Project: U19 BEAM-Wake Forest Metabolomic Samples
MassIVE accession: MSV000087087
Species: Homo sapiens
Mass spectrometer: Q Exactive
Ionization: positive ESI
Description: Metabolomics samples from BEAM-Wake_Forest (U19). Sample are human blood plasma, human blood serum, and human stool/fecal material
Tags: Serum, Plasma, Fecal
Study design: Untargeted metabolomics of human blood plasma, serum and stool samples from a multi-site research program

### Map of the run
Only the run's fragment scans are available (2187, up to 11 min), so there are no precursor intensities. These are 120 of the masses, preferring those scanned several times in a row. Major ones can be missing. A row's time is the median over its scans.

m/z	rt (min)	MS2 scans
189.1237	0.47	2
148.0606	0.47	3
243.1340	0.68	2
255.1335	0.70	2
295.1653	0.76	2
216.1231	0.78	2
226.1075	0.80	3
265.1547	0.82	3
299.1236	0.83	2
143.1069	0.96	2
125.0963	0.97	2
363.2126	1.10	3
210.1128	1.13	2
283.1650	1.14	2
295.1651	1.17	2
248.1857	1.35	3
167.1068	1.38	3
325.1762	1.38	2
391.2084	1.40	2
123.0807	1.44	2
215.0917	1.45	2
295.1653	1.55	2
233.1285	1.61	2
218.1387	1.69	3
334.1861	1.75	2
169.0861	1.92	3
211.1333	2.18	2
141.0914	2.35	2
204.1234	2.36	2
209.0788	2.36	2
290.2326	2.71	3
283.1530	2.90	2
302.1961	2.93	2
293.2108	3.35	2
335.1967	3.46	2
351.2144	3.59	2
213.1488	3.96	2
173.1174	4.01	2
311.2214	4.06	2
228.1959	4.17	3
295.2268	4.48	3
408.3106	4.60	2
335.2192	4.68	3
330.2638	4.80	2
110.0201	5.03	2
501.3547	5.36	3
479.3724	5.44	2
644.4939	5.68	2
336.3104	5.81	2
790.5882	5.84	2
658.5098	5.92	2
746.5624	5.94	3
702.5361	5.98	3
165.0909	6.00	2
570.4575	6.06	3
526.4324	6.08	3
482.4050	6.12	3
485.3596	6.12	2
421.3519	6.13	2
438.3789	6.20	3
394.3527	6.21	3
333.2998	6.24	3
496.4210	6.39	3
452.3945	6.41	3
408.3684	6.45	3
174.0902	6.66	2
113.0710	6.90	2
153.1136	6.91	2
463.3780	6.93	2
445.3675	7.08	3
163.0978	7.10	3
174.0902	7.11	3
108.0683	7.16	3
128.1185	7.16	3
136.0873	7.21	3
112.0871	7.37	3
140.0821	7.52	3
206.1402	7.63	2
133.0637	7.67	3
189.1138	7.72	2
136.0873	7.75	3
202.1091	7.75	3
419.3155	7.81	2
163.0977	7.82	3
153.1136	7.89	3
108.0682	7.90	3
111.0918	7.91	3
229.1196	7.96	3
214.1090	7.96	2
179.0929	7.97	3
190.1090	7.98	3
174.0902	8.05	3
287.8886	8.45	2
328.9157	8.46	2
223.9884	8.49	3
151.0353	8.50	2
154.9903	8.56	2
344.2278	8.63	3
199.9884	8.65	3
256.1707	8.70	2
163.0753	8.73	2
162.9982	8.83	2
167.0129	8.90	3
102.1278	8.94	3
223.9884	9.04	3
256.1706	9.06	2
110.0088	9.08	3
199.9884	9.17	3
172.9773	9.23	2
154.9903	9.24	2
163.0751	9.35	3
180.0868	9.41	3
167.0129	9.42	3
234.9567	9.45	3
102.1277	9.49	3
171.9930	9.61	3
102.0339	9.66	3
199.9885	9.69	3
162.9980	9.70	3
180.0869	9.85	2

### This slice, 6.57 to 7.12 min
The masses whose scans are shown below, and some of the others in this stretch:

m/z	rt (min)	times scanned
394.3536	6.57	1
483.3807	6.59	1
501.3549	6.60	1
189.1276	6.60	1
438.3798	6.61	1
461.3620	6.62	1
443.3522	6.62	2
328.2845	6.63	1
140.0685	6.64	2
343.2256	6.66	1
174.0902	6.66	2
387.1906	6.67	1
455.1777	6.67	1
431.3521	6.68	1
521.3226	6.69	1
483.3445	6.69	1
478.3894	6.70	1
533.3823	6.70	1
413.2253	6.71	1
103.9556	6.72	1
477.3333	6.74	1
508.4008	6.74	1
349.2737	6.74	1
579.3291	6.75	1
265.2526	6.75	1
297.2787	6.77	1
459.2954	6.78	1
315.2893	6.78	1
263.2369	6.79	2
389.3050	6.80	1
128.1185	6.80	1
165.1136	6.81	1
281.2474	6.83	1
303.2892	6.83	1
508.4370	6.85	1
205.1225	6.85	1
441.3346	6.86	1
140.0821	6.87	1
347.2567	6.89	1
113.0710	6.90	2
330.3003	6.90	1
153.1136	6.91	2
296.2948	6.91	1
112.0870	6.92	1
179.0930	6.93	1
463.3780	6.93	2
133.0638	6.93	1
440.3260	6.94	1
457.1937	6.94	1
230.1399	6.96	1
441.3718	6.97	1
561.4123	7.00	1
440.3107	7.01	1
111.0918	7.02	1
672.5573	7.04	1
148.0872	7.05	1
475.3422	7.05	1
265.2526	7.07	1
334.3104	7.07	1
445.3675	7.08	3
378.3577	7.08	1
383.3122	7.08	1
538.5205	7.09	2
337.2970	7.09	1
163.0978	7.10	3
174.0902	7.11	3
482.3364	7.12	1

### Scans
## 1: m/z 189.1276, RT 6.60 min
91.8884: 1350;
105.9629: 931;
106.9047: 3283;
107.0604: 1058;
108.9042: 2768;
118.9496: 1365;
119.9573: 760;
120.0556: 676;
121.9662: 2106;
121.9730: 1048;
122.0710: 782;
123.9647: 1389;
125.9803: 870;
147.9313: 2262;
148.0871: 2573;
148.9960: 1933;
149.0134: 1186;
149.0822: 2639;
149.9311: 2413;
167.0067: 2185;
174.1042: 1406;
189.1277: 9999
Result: Ion formula probably C13H17O+. A better scan would help confirm this. Much of the strong signal is not assigned to this ion.

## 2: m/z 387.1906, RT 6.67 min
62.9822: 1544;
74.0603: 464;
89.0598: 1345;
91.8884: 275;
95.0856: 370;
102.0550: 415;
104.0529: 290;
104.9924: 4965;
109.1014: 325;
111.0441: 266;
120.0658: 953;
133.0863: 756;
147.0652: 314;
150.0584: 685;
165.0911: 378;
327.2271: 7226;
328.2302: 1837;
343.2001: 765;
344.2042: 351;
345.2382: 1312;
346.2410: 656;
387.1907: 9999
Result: Losses from the precursor: CO2 to 343.2001. Small ions: 133.0863 C6H13O3+, 120.0658 C4H10NO3+, 102.0550 C4H8NO2+, 95.0856 C7H11+, 89.0598 C4H9O2+, 74.0603 C3H8NO+.

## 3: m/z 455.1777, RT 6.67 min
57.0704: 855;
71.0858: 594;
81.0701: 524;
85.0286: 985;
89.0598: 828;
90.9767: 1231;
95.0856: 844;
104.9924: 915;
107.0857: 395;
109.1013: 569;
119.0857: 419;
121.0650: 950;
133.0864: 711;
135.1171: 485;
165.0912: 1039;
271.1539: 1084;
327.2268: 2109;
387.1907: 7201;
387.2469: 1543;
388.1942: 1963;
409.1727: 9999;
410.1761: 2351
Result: Losses from the precursor: CH2O2 to 409.1727. Small ions: 165.0912 C10H13O2+, 133.0864 C6H13O3+, 121.0650 C8H9O+, 109.1013 C8H13+, 95.0856 C7H11+, 89.0598 C4H9O2+, 85.0286 C4H5O2+, 81.0701 C6H9+, 71.0858 C5H11+, 57.0704 C4H9+.

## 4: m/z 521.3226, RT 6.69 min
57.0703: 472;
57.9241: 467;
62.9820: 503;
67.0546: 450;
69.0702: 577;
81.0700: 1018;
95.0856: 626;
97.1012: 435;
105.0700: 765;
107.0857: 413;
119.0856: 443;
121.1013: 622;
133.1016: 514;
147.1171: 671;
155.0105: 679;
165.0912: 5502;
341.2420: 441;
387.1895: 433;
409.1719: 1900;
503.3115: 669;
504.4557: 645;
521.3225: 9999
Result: Losses from the precursor: H2O to 503.3115. Small ions: 165.0912 C10H13O2+, 147.1171 C11H15+, 133.1016 C10H13+, 121.1013 C9H13+, 119.0856 C9H11+, 107.0857 C8H11+, 105.0700 C8H9+, 97.1012 C7H13+, 95.0856 C7H11+, 81.0700 C6H9+, 69.0702 C5H9+, 67.0546 C5H7+, 57.0703 C4H9+.

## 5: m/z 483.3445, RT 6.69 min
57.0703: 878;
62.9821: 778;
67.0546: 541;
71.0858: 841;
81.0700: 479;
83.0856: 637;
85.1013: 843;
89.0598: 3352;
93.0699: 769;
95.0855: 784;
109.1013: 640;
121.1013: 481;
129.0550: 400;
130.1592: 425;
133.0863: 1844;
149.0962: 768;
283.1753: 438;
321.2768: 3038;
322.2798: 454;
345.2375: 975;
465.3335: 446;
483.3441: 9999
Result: Ion formula probably C29H48NaO4+. Another ion of the same compound would help confirm this.
Assigned peaks:
483.3441 C29H48NaO4+ (precursor)
465.3335 C29H46NaO3+ (loss of H2O)
321.2768 C19H38NaO2+ (loss of C10H10O2)
149.0962 C10H13O+
129.0550 C6H9O3+
121.1013 C9H13+
109.1013 C8H13+
95.0855 C7H11+
93.0699 C7H9+
85.1013 C6H13+
83.0856 C6H11+
81.0700 C6H9+
71.0858 C5H11+
67.0546 C5H7+
57.0703 C4H9+

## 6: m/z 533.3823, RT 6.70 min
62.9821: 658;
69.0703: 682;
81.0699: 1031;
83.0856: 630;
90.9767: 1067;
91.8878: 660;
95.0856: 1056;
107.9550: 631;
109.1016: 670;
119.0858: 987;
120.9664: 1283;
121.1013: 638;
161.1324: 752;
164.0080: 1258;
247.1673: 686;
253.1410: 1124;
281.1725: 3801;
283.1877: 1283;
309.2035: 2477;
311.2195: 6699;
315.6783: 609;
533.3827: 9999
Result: Small ions: 161.1324 C12H17+, 121.1013 C9H13+, 119.0858 C9H11+, 109.1016 C8H13+, 95.0856 C7H11+, 83.0856 C6H11+, 81.0699 C6H9+, 69.0703 C5H9+.

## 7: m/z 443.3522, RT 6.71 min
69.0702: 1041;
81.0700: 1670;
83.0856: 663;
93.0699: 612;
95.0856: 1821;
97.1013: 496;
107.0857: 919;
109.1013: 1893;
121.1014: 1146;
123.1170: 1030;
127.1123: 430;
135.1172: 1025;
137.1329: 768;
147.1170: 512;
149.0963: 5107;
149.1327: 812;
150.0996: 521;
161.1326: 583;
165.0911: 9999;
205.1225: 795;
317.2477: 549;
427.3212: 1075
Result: Composition C29H47O3+; not identified further. A better scan would help confirm this.
Assigned peaks:
427.3212 C28H43O3+ (loss of CH4)
317.2477 C21H33O2+ (loss of C8H14O)
205.1225 C13H17O2+
165.0911 C10H13O2+
161.1326 C12H17+
149.1327 C11H17+
149.0963 C10H13O+
147.1170 C11H15+
137.1329 C10H17+
135.1172 C10H15+
127.1123 C8H15O+
123.1170 C9H15+
121.1014 C9H13+
109.1013 C8H13+
107.0857 C8H11+
97.1013 C7H13+
95.0856 C7H11+
93.0699 C7H9+
83.0856 C6H11+
81.0700 C6H9+
69.0702 C5H9+

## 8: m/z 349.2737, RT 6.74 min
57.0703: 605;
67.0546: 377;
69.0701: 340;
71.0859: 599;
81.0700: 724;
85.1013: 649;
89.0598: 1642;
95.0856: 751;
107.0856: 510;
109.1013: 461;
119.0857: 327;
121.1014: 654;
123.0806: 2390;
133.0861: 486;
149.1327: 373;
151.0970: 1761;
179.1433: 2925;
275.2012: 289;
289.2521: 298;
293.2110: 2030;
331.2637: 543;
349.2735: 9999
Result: Ion C22H37O3+, likely [M+H]+ of C22H36O3; structure open.
Ranked candidates for C22H36O3 [M+H]+:
12,15-Epoxy-13,14-dimethyleicosa-10,12,14-trienoic acid, CCCCCc1oc(C=CCCCCCCCCC(=O)O)c(C)c1C, p=0.21
other, p=0.79
Assigned peaks:
349.2735 C22H37O3+ (precursor)
331.2637 C22H35O2+ (loss of H2O)
293.2110 C18H29O3+ (loss of C4H8)
289.2521 C20H33O+ (loss of C2H4O2)
275.2012 C18H27O2+ (loss of C4H10O)
179.1433 C12H19O+ (loss of C10H18O2)
149.1327 C11H17+
123.0806 C8H11O+
121.1014 C9H13+
119.0857 C9H11+
109.1013 C8H13+
107.0856 C8H11+
95.0856 C7H11+
85.1013 C6H13+
81.0700 C6H9+
71.0859 C5H11+
69.0701 C5H9+
67.0546 C5H7+
57.0703 C4H9+

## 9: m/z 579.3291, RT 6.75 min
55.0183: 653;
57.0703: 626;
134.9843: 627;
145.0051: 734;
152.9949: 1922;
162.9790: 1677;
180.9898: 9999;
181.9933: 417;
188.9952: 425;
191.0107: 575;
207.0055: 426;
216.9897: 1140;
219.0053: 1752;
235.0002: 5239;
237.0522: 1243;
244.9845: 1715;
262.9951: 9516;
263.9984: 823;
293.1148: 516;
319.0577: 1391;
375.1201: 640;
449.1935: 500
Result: Ion formula probably C28H52O10P+.
Assigned peaks:
449.1935 C20H34O9P+ (loss of C8H18O)
293.1148 C12H22O6P+
262.9951 C8H8O8P+
244.9845 C8H6O7P+
237.0522 C8H14O6P+
235.0002 C7H8O7P+
219.0053 C7H8O6P+
216.9897 C7H6O6P+
207.0055 C6H8O6P+
191.0107 C6H8O5P+
188.9952 C6H6O5P+
180.9898 C4H6O6P+
162.9790 C4H4O5P+
152.9949 C3H6O5P+
145.0051 C5H6O3P+
134.9843 C3H4O4P+
57.0703 C4H9+
55.0183 C3H3O+

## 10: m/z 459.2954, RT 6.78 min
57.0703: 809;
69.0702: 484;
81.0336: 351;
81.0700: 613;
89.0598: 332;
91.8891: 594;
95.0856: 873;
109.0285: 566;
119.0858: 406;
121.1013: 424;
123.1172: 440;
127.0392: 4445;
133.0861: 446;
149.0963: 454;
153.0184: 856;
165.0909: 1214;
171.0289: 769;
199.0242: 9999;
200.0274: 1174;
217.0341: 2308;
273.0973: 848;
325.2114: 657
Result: Ion C24H43O8+, likely [M+H]+ of C24H42O8; structure open.
Ranked candidates for C24H42O8 [M+H]+:
tetrabutyl butane-1,2,3,4-tetracarboxylate, CCCCOC(=O)CC(C(=O)OCCCC)C(CC(=O)OCCCC)C(=O)OCCCC, p=0.05
tetrakis(2-methylpropyl) butane-1,2,3,4-tetracarboxylate, CC(C)COC(=O)CC(C(=O)OCC(C)C)C(CC(=O)OCC(C)C)C(=O)OCC(C)C, p=0.05
other, p=0.90
Assigned peaks:
273.0973 C12H17O7+ (loss of C12H26O)
217.0341 C8H9O7+
199.0242 C8H7O6+
171.0289 C7H7O5+
165.0909 C10H13O2+
153.0184 C7H5O4+
149.0963 C10H13O+
133.0861 C6H13O3+
127.0392 C6H7O3+
123.1172 C9H15+
121.1013 C9H13+
119.0858 C9H11+
109.0285 C6H5O2+
95.0856 C7H11+
81.0700 C6H9+
69.0702 C5H9+
57.0703 C4H9+

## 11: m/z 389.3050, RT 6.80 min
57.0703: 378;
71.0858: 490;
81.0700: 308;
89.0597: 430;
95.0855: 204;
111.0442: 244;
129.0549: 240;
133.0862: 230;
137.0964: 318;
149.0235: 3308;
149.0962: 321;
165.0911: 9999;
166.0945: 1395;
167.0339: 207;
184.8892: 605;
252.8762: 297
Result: Ion C25H41O3+, likely [M+H]+ of C25H40O3; structure open. Class: Benzopyrans.
Ranked candidates for C25H40O3 [M+H]+:
CC(=O)C(C)CCCC(C)CCCC1(C)CCc2c(C)c(O)c(C)c(C)c2O1, p=0.45
CCCCCCCCCCC1(C)CCc2c(C)c(OC(C)=O)c(C)c(C)c2O1, p=0.04
Cc1c(C)c2c(c(C)c1O)CCC(C)(CCCC(C)CCCC(C)CC=O)O2 (in silico), p=0.03
other, p=0.48
Assigned peaks:
165.0911 C10H13O2+
149.0235 C8H5O3+
71.0858 C5H11+

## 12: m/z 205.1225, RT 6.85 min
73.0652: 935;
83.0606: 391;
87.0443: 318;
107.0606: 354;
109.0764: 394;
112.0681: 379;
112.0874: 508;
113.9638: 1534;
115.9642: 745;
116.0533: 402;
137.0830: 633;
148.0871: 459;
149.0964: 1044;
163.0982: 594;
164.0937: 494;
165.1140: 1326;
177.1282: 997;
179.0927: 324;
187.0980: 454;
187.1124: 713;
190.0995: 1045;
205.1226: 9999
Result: Ion formula probably C13H17O2+.

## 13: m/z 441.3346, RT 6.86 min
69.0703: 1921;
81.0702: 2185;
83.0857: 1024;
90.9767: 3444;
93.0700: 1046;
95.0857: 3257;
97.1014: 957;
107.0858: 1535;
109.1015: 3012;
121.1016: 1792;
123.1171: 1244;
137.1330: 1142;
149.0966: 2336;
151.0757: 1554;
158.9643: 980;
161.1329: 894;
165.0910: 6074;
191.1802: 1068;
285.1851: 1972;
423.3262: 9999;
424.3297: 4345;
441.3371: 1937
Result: Ion formula probably C29H45O3+. A better scan would help confirm this.
Ranked candidates for C29H44O3 [M+H]+:
Vatiquinone, CC(C)=CCCC(C)=CCCC(C)=CCCC(C)(O)CCC1=C(C)C(=O)C(C)=C(C)C1=O, p=0.25
other, p=0.75
Assigned peaks:
441.3371 C29H45O3+ (precursor)
423.3262 C29H43O2+ (loss of H2O)
285.1851 C19H25O2+ (loss of C10H20O)
191.1802 C14H23+
165.0910 C10H13O2+
161.1329 C12H17+
151.0757 C9H11O2+
149.0966 C10H13O+
137.1330 C10H17+
123.1171 C9H15+
121.1016 C9H13+
109.1015 C8H13+
107.0858 C8H11+
97.1014 C7H13+
95.0857 C7H11+
93.0700 C7H9+
83.0857 C6H11+
81.0702 C6H9+
69.0703 C5H9+

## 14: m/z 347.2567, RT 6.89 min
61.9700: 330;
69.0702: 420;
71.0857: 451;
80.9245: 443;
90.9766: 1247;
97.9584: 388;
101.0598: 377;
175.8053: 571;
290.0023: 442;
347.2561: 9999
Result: Ion formula probably C20H36NaO3+. Another ion of the same compound would help confirm this.

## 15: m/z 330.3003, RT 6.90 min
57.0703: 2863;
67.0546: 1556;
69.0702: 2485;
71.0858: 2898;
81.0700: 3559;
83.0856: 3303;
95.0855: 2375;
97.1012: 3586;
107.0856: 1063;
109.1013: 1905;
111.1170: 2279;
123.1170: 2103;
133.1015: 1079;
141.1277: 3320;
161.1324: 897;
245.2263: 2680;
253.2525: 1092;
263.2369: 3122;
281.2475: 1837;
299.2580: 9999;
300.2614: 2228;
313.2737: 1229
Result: Composition C19H40NO3+; not identified further.
Assigned peaks:
313.2737 C19H37O3+ (loss of NH3)
299.2580 C18H35O3+ (loss of CH5N)
281.2475 C18H33O2+
263.2369 C18H31O+
253.2525 C17H33O+ (loss of C2H7NO2)
245.2263 C18H29+
161.1324 C12H17+
141.1277 C9H17O+ (loss of C10H23NO2)
133.1015 C10H13+
123.1170 C9H15+
111.1170 C8H15+
109.1013 C8H13+
107.0856 C8H11+
97.1012 C7H13+
95.0855 C7H11+
83.0856 C6H11+
81.0700 C6H9+
71.0858 C5H11+
69.0702 C5H9+
67.0546 C5H7+
57.0703 C4H9+

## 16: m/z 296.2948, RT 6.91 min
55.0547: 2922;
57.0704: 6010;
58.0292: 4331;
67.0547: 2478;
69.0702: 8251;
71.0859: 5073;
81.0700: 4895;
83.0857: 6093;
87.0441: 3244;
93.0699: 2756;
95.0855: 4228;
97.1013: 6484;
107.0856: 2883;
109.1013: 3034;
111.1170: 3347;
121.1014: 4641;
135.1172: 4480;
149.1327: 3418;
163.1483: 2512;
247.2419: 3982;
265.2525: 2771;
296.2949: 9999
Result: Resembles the [M+H]+ spectrum of FA 18:1 amide (m/z 282.2791); the precursor differs by +CH2. 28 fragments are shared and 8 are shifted. Formula C19H37NO, [M+H]+. Probably one more CH2 (methylated form or homolog); the site is not known. The scaffold is a hypothesis.
Assigned peaks:
296.2949 C19H38NO+ (precursor)
265.2525 C18H33O+ (loss of CH5N)
247.2419 C18H31+
149.1327 C11H17+
135.1172 C10H15+
121.1014 C9H13+
111.1170 C8H15+ (loss of C11H23NO)
109.1013 C8H13+ (loss of C11H25NO)
107.0856 C8H11+
97.1013 C7H13+ (loss of C12H25NO)
95.0855 C7H11+
93.0699 C7H9+
83.0857 C6H11+
81.0700 C6H9+
71.0859 C5H11+
69.0702 C5H9+
67.0547 C5H7+
57.0704 C4H9+
55.0547 C4H7+

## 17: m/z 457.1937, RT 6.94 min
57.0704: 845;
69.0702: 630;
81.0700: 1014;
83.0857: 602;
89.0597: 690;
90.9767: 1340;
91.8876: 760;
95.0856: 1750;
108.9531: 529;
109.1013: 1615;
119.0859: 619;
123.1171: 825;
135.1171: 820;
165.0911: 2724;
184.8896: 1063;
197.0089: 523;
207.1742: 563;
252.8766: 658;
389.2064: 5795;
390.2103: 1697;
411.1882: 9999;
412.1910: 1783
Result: Losses from the precursor: CH2O2 to 411.1882. Small ions: 135.1171 C10H15+, 123.1171 C9H15+, 119.0859 C9H11+, 109.1013 C8H13+, 95.0856 C7H11+, 89.0597 C4H9O2+, 83.0857 C6H11+, 81.0700 C6H9+, 69.0702 C5H9+, 57.0704 C4H9+.

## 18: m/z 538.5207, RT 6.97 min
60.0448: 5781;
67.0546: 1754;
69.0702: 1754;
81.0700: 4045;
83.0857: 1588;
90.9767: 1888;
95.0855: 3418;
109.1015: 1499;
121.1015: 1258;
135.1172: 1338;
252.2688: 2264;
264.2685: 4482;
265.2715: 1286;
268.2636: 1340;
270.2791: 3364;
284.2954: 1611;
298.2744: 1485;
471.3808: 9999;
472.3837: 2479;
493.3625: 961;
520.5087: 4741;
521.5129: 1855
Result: Ion formula probably C34H68NO3+.
Assigned peaks:
520.5087 C34H66NO2+ (loss of H2O)
298.2744 C18H36NO2+
284.2954 C18H38NO+
270.2791 C17H36NO+
268.2636 C17H34NO+
264.2685 C18H34N+
252.2688 C17H34N+
135.1172 C10H15+
121.1015 C9H13+
109.1015 C8H13+
95.0855 C7H11+
83.0857 C6H11+
81.0700 C6H9+
69.0702 C5H9+
67.0546 C5H7+
60.0448 C2H6NO+

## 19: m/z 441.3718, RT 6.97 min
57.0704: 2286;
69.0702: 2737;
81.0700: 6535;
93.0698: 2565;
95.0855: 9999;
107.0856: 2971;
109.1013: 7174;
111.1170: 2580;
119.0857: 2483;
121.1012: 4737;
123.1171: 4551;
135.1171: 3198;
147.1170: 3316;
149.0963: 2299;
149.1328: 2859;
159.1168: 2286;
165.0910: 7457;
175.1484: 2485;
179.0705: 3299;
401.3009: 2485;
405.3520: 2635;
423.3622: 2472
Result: Composition C30H49O2+; not identified further.
Assigned peaks:
423.3622 C30H47O+ (loss of H2O)
405.3520 C30H45+ (loss of 2 H2O)
175.1484 C13H19+
165.0910 C10H13O2+
159.1168 C12H15+
149.1328 C11H17+
149.0963 C10H13O+
147.1170 C11H15+
135.1171 C10H15+
123.1171 C9H15+
121.1012 C9H13+
119.0857 C9H11+
111.1170 C8H15+
109.1013 C8H13+
107.0856 C8H11+
95.0855 C7H11+
93.0698 C7H9+
81.0700 C6H9+
69.0702 C5H9+
57.0704 C4H9+

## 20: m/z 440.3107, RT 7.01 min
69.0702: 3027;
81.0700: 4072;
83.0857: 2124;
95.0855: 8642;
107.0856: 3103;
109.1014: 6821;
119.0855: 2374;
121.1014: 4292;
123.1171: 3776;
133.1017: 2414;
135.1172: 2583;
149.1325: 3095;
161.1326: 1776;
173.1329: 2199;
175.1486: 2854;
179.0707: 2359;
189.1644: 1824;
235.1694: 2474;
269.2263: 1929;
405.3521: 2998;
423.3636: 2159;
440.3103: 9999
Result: Small ions: 173.1329 C13H17+, 161.1326 C12H17+, 149.1325 C11H17+, 135.1172 C10H15+, 133.1017 C10H13+, 123.1171 C9H15+, 121.1014 C9H13+, 119.0855 C9H11+, 109.1014 C8H13+, 107.0856 C8H11+, 95.0855 C7H11+, 83.0857 C6H11+, 81.0700 C6H9+, 69.0702 C5H9+.

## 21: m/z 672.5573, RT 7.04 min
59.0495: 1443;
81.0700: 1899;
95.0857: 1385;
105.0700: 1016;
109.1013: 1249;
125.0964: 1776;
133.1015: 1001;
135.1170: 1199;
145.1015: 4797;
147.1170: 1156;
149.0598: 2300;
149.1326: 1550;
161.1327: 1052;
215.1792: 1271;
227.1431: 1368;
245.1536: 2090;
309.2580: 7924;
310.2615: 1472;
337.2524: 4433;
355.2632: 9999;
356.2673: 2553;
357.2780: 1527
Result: Ion C42H74NO5+, likely [M+NH4]+ of C42H70O5; structure open. Class: Steroids and steroid derivatives.
Ranked candidates for C42H70O5 [M+NH4]+:
12-keto lithocholic acid-oleic acid, CCCCCCCCC=CCCCCCCCC(=O)OC1CCC2(C)C(CCC3C2CC(=O)C2(C)C(C(C)CCC(=O)O)CCC32)C1 (in silico), p=0.10
other, p=0.90
Assigned peaks:
355.2632 C24H35O2+
337.2524 C24H33O+
309.2580 C23H33+
245.1536 C16H21O2+
227.1431 C16H19O+
215.1792 C16H23+
161.1327 C12H17+
149.1326 C11H17+
149.0598 C9H9O2+
147.1170 C11H15+
145.1015 C11H13+
135.1170 C10H15+
133.1015 C10H13+
125.0964 C8H13O+
109.1013 C8H13+
105.0700 C8H9+
95.0857 C7H11+
81.0700 C6H9+
59.0495 C3H7O+

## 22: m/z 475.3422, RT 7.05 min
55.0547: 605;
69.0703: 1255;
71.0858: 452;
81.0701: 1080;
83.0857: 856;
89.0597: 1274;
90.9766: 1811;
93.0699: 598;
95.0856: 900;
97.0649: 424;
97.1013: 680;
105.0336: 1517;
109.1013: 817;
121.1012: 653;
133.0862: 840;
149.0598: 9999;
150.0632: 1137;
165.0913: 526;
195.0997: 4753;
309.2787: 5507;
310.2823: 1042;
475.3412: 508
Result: Ion formula probably C29H47O5+. Another ion of the same compound would help confirm this.
Assigned peaks:
475.3412 C29H47O5+ (precursor)
309.2787 C20H37O2+ (loss of C9H10O3)
165.0913 C10H13O2+
149.0598 C9H9O2+
121.1012 C9H13+
109.1013 C8H13+
105.0336 C7H5O+
97.1013 C7H13+
97.0649 C6H9O+
95.0856 C7H11+
93.0699 C7H9+
83.0857 C6H11+
81.0701 C6H9+
71.0858 C5H11+
69.0703 C5H9+
55.0547 C4H7+

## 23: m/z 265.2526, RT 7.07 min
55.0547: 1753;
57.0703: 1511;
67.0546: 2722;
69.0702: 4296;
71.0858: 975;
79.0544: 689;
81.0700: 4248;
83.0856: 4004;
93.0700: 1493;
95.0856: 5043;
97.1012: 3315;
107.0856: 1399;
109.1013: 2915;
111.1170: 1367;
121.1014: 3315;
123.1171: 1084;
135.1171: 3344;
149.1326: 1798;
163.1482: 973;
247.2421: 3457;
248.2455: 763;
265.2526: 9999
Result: Composition C18H33O+; not identified further. Class: Fatty Acyls.
Assigned peaks:
265.2526 C18H33O+ (precursor)
247.2421 C18H31+ (loss of H2O)
163.1482 C12H19+ (loss of C6H14O)
149.1326 C11H17+ (loss of C7H16O)
135.1171 C10H15+ (loss of C8H18O)
123.1171 C9H15+ (loss of C9H18O)
121.1014 C9H13+ (loss of C9H20O)
111.1170 C8H15+ (loss of C10H18O)
109.1013 C8H13+ (loss of C10H20O)
107.0856 C8H11+ (loss of C10H22O)
97.1012 C7H13+ (loss of C11H20O)
95.0856 C7H11+ (loss of C11H22O)
93.0700 C7H9+ (loss of C11H24O)
83.0856 C6H11+ (loss of C12H22O)
81.0700 C6H9+ (loss of C12H24O)
79.0544 C6H7+ (loss of C12H26O)
71.0858 C5H11+ (loss of C13H22O)
69.0702 C5H9+ (loss of C13H24O)
67.0546 C5H7+ (loss of C13H26O)
57.0703 C4H9+
55.0547 C4H7+

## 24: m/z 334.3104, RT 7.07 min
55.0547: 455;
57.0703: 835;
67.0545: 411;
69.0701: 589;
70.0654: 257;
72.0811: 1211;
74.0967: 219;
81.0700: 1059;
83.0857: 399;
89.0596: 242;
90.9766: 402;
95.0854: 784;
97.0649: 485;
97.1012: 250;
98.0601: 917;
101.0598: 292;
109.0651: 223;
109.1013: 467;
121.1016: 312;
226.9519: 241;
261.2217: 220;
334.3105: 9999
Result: Composition C22H40NO+; not identified further.
Assigned peaks:
334.3105 C22H40NO+ (precursor)
261.2217 C18H29O+ (loss of C4H11N)
121.1016 C9H13+
109.1013 C8H13+
109.0651 C7H9O+
98.0601 C5H8NO+
97.1012 C7H13+
97.0649 C6H9O+
95.0854 C7H11+
83.0857 C6H11+
81.0700 C6H9+
74.0967 C4H12N+
72.0811 C4H10N+
70.0654 C4H8N+
69.0701 C5H9+
67.0545 C5H7+
57.0703 C4H9+
55.0547 C4H7+

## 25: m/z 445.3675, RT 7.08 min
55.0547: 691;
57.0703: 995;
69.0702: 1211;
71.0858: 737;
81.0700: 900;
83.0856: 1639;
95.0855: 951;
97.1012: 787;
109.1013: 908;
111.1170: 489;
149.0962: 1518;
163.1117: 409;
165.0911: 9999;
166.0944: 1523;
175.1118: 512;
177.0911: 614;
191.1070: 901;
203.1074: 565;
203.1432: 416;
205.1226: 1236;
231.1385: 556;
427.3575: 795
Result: Composition C29H49O3+; not identified further. Class: Prenol lipids.
Assigned peaks:
427.3575 C29H47O2+ (loss of H2O)
231.1385 C15H19O2+
205.1226 C13H17O2+
203.1432 C14H19O+
203.1074 C13H15O2+
191.1070 C12H15O2+
177.0911 C11H13O2+
175.1118 C12H15O+
165.0911 C10H13O2+
163.1117 C11H15O+
149.0962 C10H13O+
111.1170 C8H15+
109.1013 C8H13+
97.1012 C7H13+
95.0855 C7H11+
83.0856 C6H11+
81.0700 C6H9+
71.0858 C5H11+
69.0702 C5H9+
57.0703 C4H9+
55.0547 C4H7+

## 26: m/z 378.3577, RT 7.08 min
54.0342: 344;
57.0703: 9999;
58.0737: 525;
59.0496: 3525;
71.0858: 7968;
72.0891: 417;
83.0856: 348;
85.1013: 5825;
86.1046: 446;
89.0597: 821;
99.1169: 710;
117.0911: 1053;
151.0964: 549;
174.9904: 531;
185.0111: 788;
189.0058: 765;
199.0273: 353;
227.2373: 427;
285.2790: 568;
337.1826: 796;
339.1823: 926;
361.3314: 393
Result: Tentatively 1-[1-(1-dodecoxypropan-2-yloxy)propan-2-yloxy]propan-2-ol, CCCCCCCCCCCCOCC(C)OCC(C)OCC(C)O or a related isomer (C21H44O4, [M+NH4]+). Class: Organooxygen compounds.
Assigned peaks:
285.2790 C18H37O2+
151.0964 C6H15O4+
117.0911 C6H13O2+
99.1169 C7H15+
85.1013 C6H13+
71.0858 C5H11+
59.0496 C3H7O+
57.0703 C4H9+

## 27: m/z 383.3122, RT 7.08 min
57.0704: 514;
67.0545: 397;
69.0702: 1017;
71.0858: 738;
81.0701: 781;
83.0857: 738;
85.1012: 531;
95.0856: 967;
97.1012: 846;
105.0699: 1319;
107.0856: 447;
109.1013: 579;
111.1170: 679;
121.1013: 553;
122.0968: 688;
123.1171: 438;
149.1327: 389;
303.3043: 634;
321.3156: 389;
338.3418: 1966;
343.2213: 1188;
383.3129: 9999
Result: Appears at about the same time as scan 26, and together they fit one molecule, C21H44O4, as [M+NH4]+ there and [M+Na]+ here. Without that clue: Small ions: 149.1327 C11H17+, 123.1171 C9H15+, 122.0968 C8H12N+, 121.1013 C9H13+, 111.1170 C8H15+, 109.1013 C8H13+, 107.0856 C8H11+, 105.0699 C8H9+, 97.1012 C7H13+, 95.0856 C7H11+, 85.1012 C6H13+, 83.0857 C6H11+, 81.0701 C6H9+, 71.0858 C5H11+, 69.0702 C5H9+, 67.0545 C5H7+, 57.0704 C4H9+.

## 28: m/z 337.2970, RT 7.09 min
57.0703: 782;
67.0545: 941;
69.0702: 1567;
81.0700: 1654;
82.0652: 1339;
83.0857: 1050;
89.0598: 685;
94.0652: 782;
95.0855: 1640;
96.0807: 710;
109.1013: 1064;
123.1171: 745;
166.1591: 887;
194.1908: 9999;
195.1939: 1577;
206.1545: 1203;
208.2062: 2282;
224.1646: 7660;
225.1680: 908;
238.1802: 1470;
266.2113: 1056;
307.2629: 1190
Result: Small ions: 166.1591 C11H20N+, 123.1171 C9H15+, 109.1013 C8H13+, 96.0807 C6H10N+, 95.0855 C7H11+, 94.0652 C6H8N+, 89.0598 C4H9O2+, 83.0857 C6H11+, 82.0652 C5H8N+, 81.0700 C6H9+, 69.0702 C5H9+, 67.0545 C5H7+, 57.0703 C4H9+.

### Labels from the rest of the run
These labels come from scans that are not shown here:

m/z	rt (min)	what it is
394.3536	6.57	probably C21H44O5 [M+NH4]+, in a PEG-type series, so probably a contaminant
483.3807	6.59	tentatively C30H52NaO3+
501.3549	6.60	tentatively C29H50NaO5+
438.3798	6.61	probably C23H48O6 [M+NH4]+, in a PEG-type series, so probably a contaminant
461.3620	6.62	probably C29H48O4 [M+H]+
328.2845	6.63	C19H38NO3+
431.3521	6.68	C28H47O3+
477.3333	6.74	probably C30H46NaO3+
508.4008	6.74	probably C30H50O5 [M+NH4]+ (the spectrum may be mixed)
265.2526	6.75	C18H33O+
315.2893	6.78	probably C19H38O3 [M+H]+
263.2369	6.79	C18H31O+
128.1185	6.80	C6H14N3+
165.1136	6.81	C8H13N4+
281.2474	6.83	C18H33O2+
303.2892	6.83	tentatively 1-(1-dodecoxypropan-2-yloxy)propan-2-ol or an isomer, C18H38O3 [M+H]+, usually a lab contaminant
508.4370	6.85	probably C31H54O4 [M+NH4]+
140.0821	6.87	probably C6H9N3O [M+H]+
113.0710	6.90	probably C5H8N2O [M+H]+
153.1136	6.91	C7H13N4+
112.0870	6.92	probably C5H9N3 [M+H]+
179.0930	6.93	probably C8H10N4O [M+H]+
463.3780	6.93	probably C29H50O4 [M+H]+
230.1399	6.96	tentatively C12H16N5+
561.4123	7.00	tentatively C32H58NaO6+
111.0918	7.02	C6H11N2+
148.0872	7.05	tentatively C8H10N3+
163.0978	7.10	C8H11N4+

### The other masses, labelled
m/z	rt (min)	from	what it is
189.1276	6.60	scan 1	tentatively C13H17O+ (the spectrum may be mixed)
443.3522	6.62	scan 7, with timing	probably [M+H-H2O]+ of the molecule that gives 461.3620 (C29H48O4)
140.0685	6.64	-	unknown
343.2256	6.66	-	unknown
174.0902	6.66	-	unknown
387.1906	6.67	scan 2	unknown
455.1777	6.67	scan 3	unknown
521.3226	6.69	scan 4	unknown
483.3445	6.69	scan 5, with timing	probably [M+Na]+ of the molecule that gives 461.3620 (C29H48O4)
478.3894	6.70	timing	probably [M+NH4]+ of the molecule that gives 461.3620 (C29H48O4)
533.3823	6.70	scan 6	unknown
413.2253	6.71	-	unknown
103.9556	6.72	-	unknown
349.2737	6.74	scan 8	probably C22H36O3 [M+H]+
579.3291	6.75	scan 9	tentatively C28H52O10P+
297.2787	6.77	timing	probably [M+H-H2O]+ of the molecule that gives 315.2893 (C19H38O3)
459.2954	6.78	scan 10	probably C24H42O8 [M+H]+
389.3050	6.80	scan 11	probably C25H40O3 [M+H]+
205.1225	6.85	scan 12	tentatively C13H17O2+
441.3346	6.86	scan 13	tentatively C29H45O3+
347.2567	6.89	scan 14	tentatively C20H36NaO3+
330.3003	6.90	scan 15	C19H40NO3+
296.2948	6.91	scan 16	probably C19H37NO [M+H]+
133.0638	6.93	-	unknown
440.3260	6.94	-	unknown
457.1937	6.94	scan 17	unknown
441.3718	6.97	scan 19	C30H49O2+
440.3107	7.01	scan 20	unknown
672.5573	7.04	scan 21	probably C42H70O5 [M+NH4]+
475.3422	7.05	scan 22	tentatively C29H47O5+
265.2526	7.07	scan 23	C18H33O+
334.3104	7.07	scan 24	C22H40NO+
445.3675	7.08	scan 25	C29H49O3+
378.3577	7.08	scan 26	tentatively 1-[1-(1-dodecoxypropan-2-yloxy)propan-2-yloxy]propan-2-ol or an isomer, C21H44O4 [M+NH4]+, usually a lab contaminant
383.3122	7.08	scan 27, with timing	probably [M+Na]+ of the molecule that gives 378.3577 (C21H44O4), usually a lab contaminant
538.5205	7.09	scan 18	tentatively C34H68NO3+
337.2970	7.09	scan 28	unknown
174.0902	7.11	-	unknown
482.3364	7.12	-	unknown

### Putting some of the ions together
- At 6.62 min, 4 masses probably come from one molecule, C29H48O4: 461.3620 [M+H]+, 483.3445 [M+Na]+, 478.3894 [M+NH4]+ and 443.3522 [M+H-H2O]+.
- At 6.78 min, 2 masses probably come from one molecule, C19H38O3: 315.2893 [M+H]+ and 297.2787 [M+H-H2O]+.
- At 7.08 min, 2 masses probably come from one molecule, tentatively 1-[1-(1-dodecoxypropan-2-yloxy)propan-2-yloxy]propan-2-ol or an isomer (C21H44O4), usually a lab contaminant: 378.3577 [M+NH4]+ and 383.3122 [M+Na]+.